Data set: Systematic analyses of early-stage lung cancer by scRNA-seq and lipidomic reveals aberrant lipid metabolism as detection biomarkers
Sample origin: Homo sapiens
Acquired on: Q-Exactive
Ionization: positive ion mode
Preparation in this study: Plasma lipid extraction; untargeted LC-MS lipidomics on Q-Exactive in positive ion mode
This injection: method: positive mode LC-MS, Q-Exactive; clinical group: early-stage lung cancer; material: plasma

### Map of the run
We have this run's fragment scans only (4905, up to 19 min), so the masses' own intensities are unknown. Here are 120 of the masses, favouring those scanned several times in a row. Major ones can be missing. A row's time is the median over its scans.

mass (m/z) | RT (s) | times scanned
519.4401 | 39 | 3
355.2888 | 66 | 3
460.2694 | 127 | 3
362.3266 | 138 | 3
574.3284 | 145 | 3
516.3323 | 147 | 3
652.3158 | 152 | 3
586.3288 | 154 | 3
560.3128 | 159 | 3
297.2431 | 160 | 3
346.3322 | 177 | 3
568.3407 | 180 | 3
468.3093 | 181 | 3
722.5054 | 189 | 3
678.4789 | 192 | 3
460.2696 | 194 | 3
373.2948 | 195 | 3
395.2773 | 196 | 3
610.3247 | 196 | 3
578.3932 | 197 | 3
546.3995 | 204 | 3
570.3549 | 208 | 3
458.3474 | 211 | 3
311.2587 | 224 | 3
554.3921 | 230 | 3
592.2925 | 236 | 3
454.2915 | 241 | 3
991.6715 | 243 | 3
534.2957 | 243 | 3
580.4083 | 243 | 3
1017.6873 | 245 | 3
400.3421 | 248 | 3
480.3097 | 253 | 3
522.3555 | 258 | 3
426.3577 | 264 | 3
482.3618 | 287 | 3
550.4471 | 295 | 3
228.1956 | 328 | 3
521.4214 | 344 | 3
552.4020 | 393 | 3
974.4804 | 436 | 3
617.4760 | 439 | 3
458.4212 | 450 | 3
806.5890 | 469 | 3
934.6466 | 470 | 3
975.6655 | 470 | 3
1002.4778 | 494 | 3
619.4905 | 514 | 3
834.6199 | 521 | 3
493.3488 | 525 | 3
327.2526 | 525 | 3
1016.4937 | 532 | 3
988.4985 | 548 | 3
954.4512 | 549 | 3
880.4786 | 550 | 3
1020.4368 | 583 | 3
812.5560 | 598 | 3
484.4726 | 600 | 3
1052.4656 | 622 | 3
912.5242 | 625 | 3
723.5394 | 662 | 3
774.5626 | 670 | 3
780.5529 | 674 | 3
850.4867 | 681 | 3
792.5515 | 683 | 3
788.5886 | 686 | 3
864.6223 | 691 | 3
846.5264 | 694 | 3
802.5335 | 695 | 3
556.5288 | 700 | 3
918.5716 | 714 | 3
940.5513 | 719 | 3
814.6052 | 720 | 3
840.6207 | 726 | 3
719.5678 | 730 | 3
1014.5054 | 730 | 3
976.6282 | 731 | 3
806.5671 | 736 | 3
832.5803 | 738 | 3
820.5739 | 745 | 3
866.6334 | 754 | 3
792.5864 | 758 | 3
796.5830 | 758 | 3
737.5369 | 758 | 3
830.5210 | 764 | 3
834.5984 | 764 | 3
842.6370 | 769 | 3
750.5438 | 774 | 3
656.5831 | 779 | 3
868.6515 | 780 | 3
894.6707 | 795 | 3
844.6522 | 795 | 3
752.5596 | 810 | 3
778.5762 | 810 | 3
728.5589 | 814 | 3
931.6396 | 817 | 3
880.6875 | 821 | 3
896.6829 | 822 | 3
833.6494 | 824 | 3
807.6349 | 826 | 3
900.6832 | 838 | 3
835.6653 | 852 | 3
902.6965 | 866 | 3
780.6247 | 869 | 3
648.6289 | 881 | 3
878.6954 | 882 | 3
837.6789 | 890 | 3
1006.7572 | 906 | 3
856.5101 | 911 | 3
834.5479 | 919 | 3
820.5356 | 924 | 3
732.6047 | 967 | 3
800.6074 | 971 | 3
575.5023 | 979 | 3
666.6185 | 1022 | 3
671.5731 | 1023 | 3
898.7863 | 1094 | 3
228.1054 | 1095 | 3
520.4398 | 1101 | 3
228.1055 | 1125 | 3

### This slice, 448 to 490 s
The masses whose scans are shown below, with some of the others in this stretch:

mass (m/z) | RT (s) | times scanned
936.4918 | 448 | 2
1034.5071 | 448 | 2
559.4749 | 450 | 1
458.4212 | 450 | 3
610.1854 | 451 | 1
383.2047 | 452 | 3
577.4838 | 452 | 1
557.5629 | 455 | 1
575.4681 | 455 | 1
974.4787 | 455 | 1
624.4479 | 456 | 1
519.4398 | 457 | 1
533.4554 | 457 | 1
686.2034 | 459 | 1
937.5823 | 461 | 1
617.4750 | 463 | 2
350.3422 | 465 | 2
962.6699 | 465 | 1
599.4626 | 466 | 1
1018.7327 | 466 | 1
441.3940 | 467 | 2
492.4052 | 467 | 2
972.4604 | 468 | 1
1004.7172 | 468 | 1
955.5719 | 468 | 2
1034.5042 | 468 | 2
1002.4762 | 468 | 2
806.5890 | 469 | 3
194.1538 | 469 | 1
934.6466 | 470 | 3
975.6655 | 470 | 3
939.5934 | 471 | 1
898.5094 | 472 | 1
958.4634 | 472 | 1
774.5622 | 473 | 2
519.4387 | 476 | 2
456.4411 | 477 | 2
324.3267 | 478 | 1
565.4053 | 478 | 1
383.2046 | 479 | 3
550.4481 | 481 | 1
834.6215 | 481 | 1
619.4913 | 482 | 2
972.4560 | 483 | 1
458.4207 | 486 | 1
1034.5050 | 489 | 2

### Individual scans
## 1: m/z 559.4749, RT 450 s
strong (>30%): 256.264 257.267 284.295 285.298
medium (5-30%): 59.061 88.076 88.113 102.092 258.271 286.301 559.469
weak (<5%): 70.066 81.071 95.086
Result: By mass alone: 88.113 C5H14N+, 88.076 C4H10NO+, 59.061 C2H7N2+. No confident formula. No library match.

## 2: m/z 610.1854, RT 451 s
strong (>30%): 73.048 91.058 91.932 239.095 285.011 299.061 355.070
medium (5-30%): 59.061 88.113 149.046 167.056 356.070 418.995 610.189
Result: Reads as siloxane background ion. (p = 0.95)

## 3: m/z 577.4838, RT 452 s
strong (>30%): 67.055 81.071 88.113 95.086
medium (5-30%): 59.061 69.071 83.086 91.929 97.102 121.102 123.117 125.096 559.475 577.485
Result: Ion formula probably C36H65O5+. Another ion of the same compound would help confirm this. (p = 0.67).
Fragment ions: 577.485 = C36H65O5+ (precursor); 559.475 = C36H63O4+ (loss of H2O); 125.096 = C8H13O+; 123.117 = C9H15+; 121.102 = C9H13+; 97.102 = C7H13+; 95.086 = C7H11+; 83.086 = C6H11+; 81.071 = C6H9+; 69.071 = C5H9+; 67.055 = C5H7+

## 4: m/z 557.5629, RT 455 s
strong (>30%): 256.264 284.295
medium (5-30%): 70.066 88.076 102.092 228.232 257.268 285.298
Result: Ranked ion formulas (unconfirmed): C34H73N2O3+, score 0.69. If right, neutral C34H72N2O3, [M+H]+. Under C34H73N2O3+: assigned ions: 284.295 C18H38NO+, 256.264 C16H34NO+, 228.232 C14H30NO+, 102.092 C5H12NO+, 88.076 C4H10NO+, 70.066 C4H8N+. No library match.

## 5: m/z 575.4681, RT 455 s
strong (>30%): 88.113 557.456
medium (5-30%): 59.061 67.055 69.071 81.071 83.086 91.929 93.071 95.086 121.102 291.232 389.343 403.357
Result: Mass differences fit H2O to 557.456. By mass alone: 121.102 C9H13+, 95.086 C7H11+, 93.071 C7H9+, 88.113 C5H14N+, 83.086 C6H11+, 81.071 C6H9+, 69.071 C5H9+, 67.055 C5H7+, 59.061 C2H7N2+. Ranked ion formulas (unconfirmed): C37H59N4O+, score 0.13. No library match.

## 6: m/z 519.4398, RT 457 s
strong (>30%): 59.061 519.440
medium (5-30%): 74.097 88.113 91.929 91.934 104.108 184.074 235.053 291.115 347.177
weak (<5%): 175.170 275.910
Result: Ion formula C31H60NaO4+; adduct and structure open. Another ion of the same compound would help confirm this. Some main peaks are unassigned, so the spectrum may be mixed.

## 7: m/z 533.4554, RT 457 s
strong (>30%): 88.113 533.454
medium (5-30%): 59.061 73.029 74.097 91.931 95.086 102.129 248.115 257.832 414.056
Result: Ion formula C32H62NaO4+; adduct and structure open. Another ion of the same compound would help confirm this. Some main peaks are unassigned, so the spectrum may be mixed.

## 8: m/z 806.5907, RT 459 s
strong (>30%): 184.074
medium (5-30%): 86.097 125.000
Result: A weak lead: PC 35:1;O2, C43H84NO10P, [M+H]+. (p = 0.57).
Fragment ions: 125.000 = C2H6O4P+; 86.097 = C5H12N+

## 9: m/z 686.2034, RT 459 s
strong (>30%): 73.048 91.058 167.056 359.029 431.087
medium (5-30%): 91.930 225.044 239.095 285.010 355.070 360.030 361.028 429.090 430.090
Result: Reads as siloxane background ion. (p = 0.95)

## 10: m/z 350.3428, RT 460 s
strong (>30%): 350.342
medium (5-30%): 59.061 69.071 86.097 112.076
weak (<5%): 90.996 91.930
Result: C23H44NO+; most likely C23H43NO as [M+H]+. No structure assigned. (p = 0.85). Class: Piperidines.
Fragment ions: 350.342 = C23H44NO+ (precursor); 112.076 = C6H10NO+; 86.097 = C5H12N+; 69.071 = C5H9+

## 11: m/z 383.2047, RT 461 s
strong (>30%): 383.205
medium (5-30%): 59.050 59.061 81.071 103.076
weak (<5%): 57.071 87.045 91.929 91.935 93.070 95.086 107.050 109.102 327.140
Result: Likely Tributyl citrate, CCCCOC(=O)CC(O)(CC(=O)OCCCC)C(=O)OCCCC (C18H32O7, [M+Na]+). A better scan would help confirm this. (p = 0.72).
Ranked candidates for C18H32O7 [M+Na]+: Tributyl citrate, CCCCOC(=O)CC(O)(CC(=O)OCCCC)C(=O)OCCCC, p=72%; none of these, p=28%
Fragment ions: 383.205 = C18H32NaO7+ (precursor); 327.140 = C14H24NaO7+ (loss of C4H8); 109.102 = C8H13+; 107.050 = C7H7O+; 103.076 = C5H11O2+ from *C(=O)OCCCC; 95.086 = C7H11+; 93.070 = C7H9+; 87.045 = C4H7O2+; 81.071 = C6H9+; 59.050 = C3H7O+; 57.071 = C4H9+ from *CCCC

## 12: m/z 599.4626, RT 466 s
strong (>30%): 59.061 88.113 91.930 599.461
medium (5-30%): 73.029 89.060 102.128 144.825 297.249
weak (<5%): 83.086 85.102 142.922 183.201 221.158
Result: Ion formula probably C36H64NaO5+. Another ion of the same compound would help confirm this. Some main peaks are unassigned, so the spectrum may be mixed.

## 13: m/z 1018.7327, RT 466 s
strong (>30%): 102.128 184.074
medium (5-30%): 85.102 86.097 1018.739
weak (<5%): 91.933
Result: By mass alone: 102.128 C6H16N+, 86.097 C5H12N+, 85.102 C6H13+. No confident formula. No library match.

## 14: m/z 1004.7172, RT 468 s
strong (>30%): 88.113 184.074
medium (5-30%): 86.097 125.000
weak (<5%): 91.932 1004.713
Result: By mass alone: 88.113 C5H14N+, 86.097 C5H12N+. No confident formula. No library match.

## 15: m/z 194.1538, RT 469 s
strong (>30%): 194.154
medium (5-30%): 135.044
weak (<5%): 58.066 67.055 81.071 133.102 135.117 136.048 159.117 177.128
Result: C12H20NO+; most likely C12H19NO as [M+H]+. No structure assigned.

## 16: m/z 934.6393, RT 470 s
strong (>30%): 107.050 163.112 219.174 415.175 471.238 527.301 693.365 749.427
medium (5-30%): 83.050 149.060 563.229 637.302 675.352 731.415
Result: Likely CC(C)(C)c1cc(CCC(=O)OCC(CO)(COC(=O)CCc2cc(C(C)(C)C)c(O)c(C(C)(C)C)c2)COC(=O)CCc2cc(C(C)(C)C)c(O)c(C(C)(C)C)c2)cc(C(C)(C)C)c1O (C56H84O10, [M+NH4]+). (p = 0.75).
Ranked candidates for C56H84O10 [M+NH4]+: CC(C)(C)c1cc(CCC(=O)OCC(CO)(COC(=O)CCc2cc(C(C)(C)C)c(O)c(C(C)(C)C)c2)COC(=O)CCc2cc(C(C)(C)C)c(O)c(C(C)(C)C)c2)cc(C(C)(C)C)c1O, p=75%; none of these, p=25%
Fragment ions: 749.427 = C44H61O10+; 693.365 = C40H53O10+; 637.302 = C36H45O10+; 527.301 = C31H43O7+; 471.238 = C27H35O7+; 415.175 = C23H27O7+; 219.174 = C15H23O+ from *Cc1cc(C(C)(C)C)c(O)c(C(C)(C)C)c1; 163.112 = C11H15O+; 149.060 = C9H9O2+; 107.050 = C7H7O+ hydroxybenzyl; 83.050 = C5H7O+

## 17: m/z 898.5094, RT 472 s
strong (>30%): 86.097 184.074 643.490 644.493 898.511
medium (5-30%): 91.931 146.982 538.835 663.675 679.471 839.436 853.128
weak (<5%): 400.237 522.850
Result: Mass differences fit C3H9N to 839.436. By mass alone: 86.097 C5H12N+. No confident formula. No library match.

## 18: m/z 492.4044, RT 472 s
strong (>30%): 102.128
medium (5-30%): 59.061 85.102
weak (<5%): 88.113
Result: Ion formula probably C30H54NO4+. (p = 0.81).
Fragment ions: 85.102 = C6H13+

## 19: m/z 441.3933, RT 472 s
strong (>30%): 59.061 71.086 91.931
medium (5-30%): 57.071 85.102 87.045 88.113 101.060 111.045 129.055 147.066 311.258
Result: C27H53O4+; most likely C27H52O4 as [M+H]+. No structure assigned. (p = 0.88). Class: Fatty Acyls.
Ranked candidates for C27H52O4 [M+H]+: CCCCCCCCCCCCCOC(=O)CCCCC(=O)OCCCCCCCC (in silico), p=14%; none of these, p=86%
Fragment ions: 311.258 = C19H35O3+; 147.066 = C6H11O4+; 129.055 = C6H9O3+; 111.045 = C6H7O2+; 101.060 = C5H9O2+; 87.045 = C4H7O2+; 85.102 = C6H13+; 71.086 = C5H11+; 57.071 = C4H9+

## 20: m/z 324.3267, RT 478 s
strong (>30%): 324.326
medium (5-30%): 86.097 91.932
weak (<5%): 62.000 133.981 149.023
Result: Ion formula probably C21H42NO+.

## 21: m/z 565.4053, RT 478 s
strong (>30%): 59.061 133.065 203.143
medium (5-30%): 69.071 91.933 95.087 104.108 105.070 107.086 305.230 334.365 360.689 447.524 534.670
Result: Likely Canthaxanthin (Euglenanone), CC(C=CC=C(C)C=CC1=C(C)C(=O)CCC1(C)C)=CC=CC=C(C)C=CC=C(C)C=CC1=C(C)C(=O)CCC1(C)C (C40H52O2, [M+H]+). (p = 0.78). Class: Prenol lipids.
Ranked candidates for C40H52O2 [M+H]+: Canthaxanthin (Euglenanone), CC(C=CC=C(C)C=CC1=C(C)C(=O)CCC1(C)C)=CC=CC=C(C)C=CC=C(C)C=CC1=C(C)C(=O)CCC1(C)C, p=78%; CC(C=CC=C(C)C=CC1=CC(=O)C(C)CC1(C)C)=CC=CC=C(C)C=CC=C(C)C=CC1=C(C)C(=O)CCC1(C)C, p=5%; none of these, p=17%
Fragment ions: 305.230 = C23H29+; 203.143 = C14H19O+ from *C=C(C)C=CC1=C(C)C(=O)CCC1(C)C; 133.065 = C9H9O+; 107.086 = C8H11+; 105.070 = C8H9+; 95.087 = C7H11+; 69.071 = C5H9+

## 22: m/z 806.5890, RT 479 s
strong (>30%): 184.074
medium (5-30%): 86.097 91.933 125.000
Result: A weak lead: PC 35:1;O2, C43H84NO10P, [M+H]+. (p = 0.56).
Fragment ions: 125.000 = C2H6O4P+; 86.097 = C5H12N+

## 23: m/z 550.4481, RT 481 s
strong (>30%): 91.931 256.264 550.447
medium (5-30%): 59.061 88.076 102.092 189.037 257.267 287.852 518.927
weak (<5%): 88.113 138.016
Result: By mass alone: 88.076 C4H10NO+, 59.061 C2H7N2+. No confident formula. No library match.

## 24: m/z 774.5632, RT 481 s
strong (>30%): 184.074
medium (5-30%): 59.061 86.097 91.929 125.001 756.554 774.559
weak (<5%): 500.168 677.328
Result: C42H81NO9P+; most likely C42H80NO9P as [M+H]+. No structure assigned. (p = 0.84). Class: Glycerophospholipids.
Fragment ions: 774.559 = C42H81NO9P+ (precursor); 756.554 = C42H79NO8P+ (loss of H2O); 125.001 = C2H6O4P+; 86.097 = C5H12N+

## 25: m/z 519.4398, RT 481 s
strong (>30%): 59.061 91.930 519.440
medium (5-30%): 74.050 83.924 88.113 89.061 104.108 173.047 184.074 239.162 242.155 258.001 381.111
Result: Ion formula C31H60NaO4+; adduct and structure open. Another ion of the same compound would help confirm this. Some main peaks are unassigned, so the spectrum may be mixed.

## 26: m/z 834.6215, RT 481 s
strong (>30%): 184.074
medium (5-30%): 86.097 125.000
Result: C45H89NO10P+; most likely C45H88NO10P as [M+H]+. No structure assigned. (p = 0.80). Class: Glycerophospholipids.
Fragment ions: 125.000 = C2H6O4P+; 86.097 = C5H12N+

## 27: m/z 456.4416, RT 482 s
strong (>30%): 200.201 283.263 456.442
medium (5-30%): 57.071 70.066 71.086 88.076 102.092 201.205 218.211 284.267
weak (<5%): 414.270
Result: Ion formula probably C28H58NO3+. (p = 0.89).
Fragment ions: 456.442 = C28H58NO3+ (precursor); 283.263 = C18H35O2+; 218.211 = C12H28NO2+; 200.201 = C12H26NO+; 71.086 = C5H11+; 57.071 = C4H9+

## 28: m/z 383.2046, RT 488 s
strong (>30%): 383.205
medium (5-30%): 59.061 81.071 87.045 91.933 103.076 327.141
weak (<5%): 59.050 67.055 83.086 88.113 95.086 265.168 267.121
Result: Likely Tributyl citrate, CCCCOC(=O)CC(O)(CC(=O)OCCCC)C(=O)OCCCC (C18H32O7, [M+Na]+). (p = 0.73). Class: Carboxylic acids and derivatives. Another ion of the same compound would help confirm this.
Fragment ions: 383.205 = C18H32NaO7+ (precursor); 327.141 = C14H24NaO7+ (loss of C4H8); 267.121 = C12H20NaO5+; 265.168 = C12H25O6+; 103.076 = C5H11O2+ from *C(=O)OCCCC; 95.086 = C7H11+; 87.045 = C4H7O2+; 83.086 = C6H11+; 81.071 = C6H9+; 67.055 = C5H7+; 59.050 = C3H7O+

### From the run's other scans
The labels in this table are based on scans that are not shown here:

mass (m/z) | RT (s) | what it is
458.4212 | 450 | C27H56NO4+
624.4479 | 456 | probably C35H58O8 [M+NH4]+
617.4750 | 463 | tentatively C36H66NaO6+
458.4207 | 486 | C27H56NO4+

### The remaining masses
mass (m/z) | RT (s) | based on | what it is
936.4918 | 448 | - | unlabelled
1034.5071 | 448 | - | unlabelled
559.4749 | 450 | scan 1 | unlabelled
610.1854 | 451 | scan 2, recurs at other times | probably a siloxane background ion (perhaps background, or a peak's tail)
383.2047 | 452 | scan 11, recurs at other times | likely Tributyl citrate, C18H32O7 [M+Na]+, usually a lab contaminant (perhaps background, or a peak's tail)
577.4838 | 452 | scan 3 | tentatively C36H65O5+
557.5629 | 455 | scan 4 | unlabelled
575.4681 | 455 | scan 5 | unlabelled
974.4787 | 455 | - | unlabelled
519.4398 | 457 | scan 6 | probably C31H60NaO4+ (the spectrum may be mixed)
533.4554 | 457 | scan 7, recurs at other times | probably C32H62NaO4+ (the spectrum may be mixed) (perhaps background, or a peak's tail)
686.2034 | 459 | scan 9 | probably a siloxane background ion
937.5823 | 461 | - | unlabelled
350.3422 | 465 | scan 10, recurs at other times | probably C23H43NO [M+H]+ (perhaps background, or a peak's tail)
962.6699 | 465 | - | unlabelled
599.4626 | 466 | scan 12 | tentatively C36H64NaO5+ (the spectrum may be mixed)
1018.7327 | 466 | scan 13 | unlabelled
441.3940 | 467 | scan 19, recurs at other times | probably C27H52O4 [M+H]+ (perhaps background, or a peak's tail)
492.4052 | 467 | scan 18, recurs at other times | tentatively C30H54NO4+ (perhaps background, or a peak's tail)
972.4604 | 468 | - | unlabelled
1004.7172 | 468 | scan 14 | unlabelled
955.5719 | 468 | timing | probably [M+K]+ of the molecule that gives 934.6466 (C56H84O10), usually a lab contaminant
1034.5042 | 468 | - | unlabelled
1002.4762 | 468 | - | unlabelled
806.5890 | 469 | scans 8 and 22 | tentatively PC 35:1;O2, C43H84NO10P [M+H]+
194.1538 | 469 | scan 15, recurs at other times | probably C12H19NO [M+H]+ (perhaps background, or a peak's tail)
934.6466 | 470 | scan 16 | likely CC(C)(C)c1cc(CCC(=O)OCC(CO)(COC(=O)CCc2cc(C(C)(C)C)c(O)c(C(C)(C)C)c2)COC(=O)CCc2cc(C(C)(C)C)c(O)c(C(C)(C)C)c2)cc(C(C)(C)C)c1O, C56H84O10 [M+NH4]+, usually a lab contaminant
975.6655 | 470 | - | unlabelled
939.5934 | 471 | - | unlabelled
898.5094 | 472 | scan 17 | unlabelled
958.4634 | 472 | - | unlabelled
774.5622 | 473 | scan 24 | probably C42H80NO9P [M+H]+
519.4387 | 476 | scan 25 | probably C31H60NaO4+ (the spectrum may be mixed)
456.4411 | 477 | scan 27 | tentatively C28H58NO3+
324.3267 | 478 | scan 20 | tentatively C21H42NO+
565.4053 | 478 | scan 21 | likely Canthaxanthin (Euglenanone), C40H52O2 [M+H]+
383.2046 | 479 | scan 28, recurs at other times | likely Tributyl citrate, C18H32O7 [M+Na]+, usually a lab contaminant (perhaps background, or a peak's tail)
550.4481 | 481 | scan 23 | unlabelled
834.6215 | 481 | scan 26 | probably C45H88NO10P [M+H]+
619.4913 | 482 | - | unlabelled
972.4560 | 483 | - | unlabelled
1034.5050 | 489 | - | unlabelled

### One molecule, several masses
- At 470 s, 2 masses probably come from one molecule, likely CC(C)(C)c1cc(CCC(=O)OCC(CO)(COC(=O)CCc2cc(C(C)(C)C)c(O)c(C(C)(C)C)c2)COC(=O)CCc2cc(C(C)(C)C)c(O)c(C(C)(C)C)c2)cc(C(C)(C)C)c1O (C56H84O10), usually a lab contaminant: 934.6466 [M+NH4]+ and 955.5719 [M+K]+.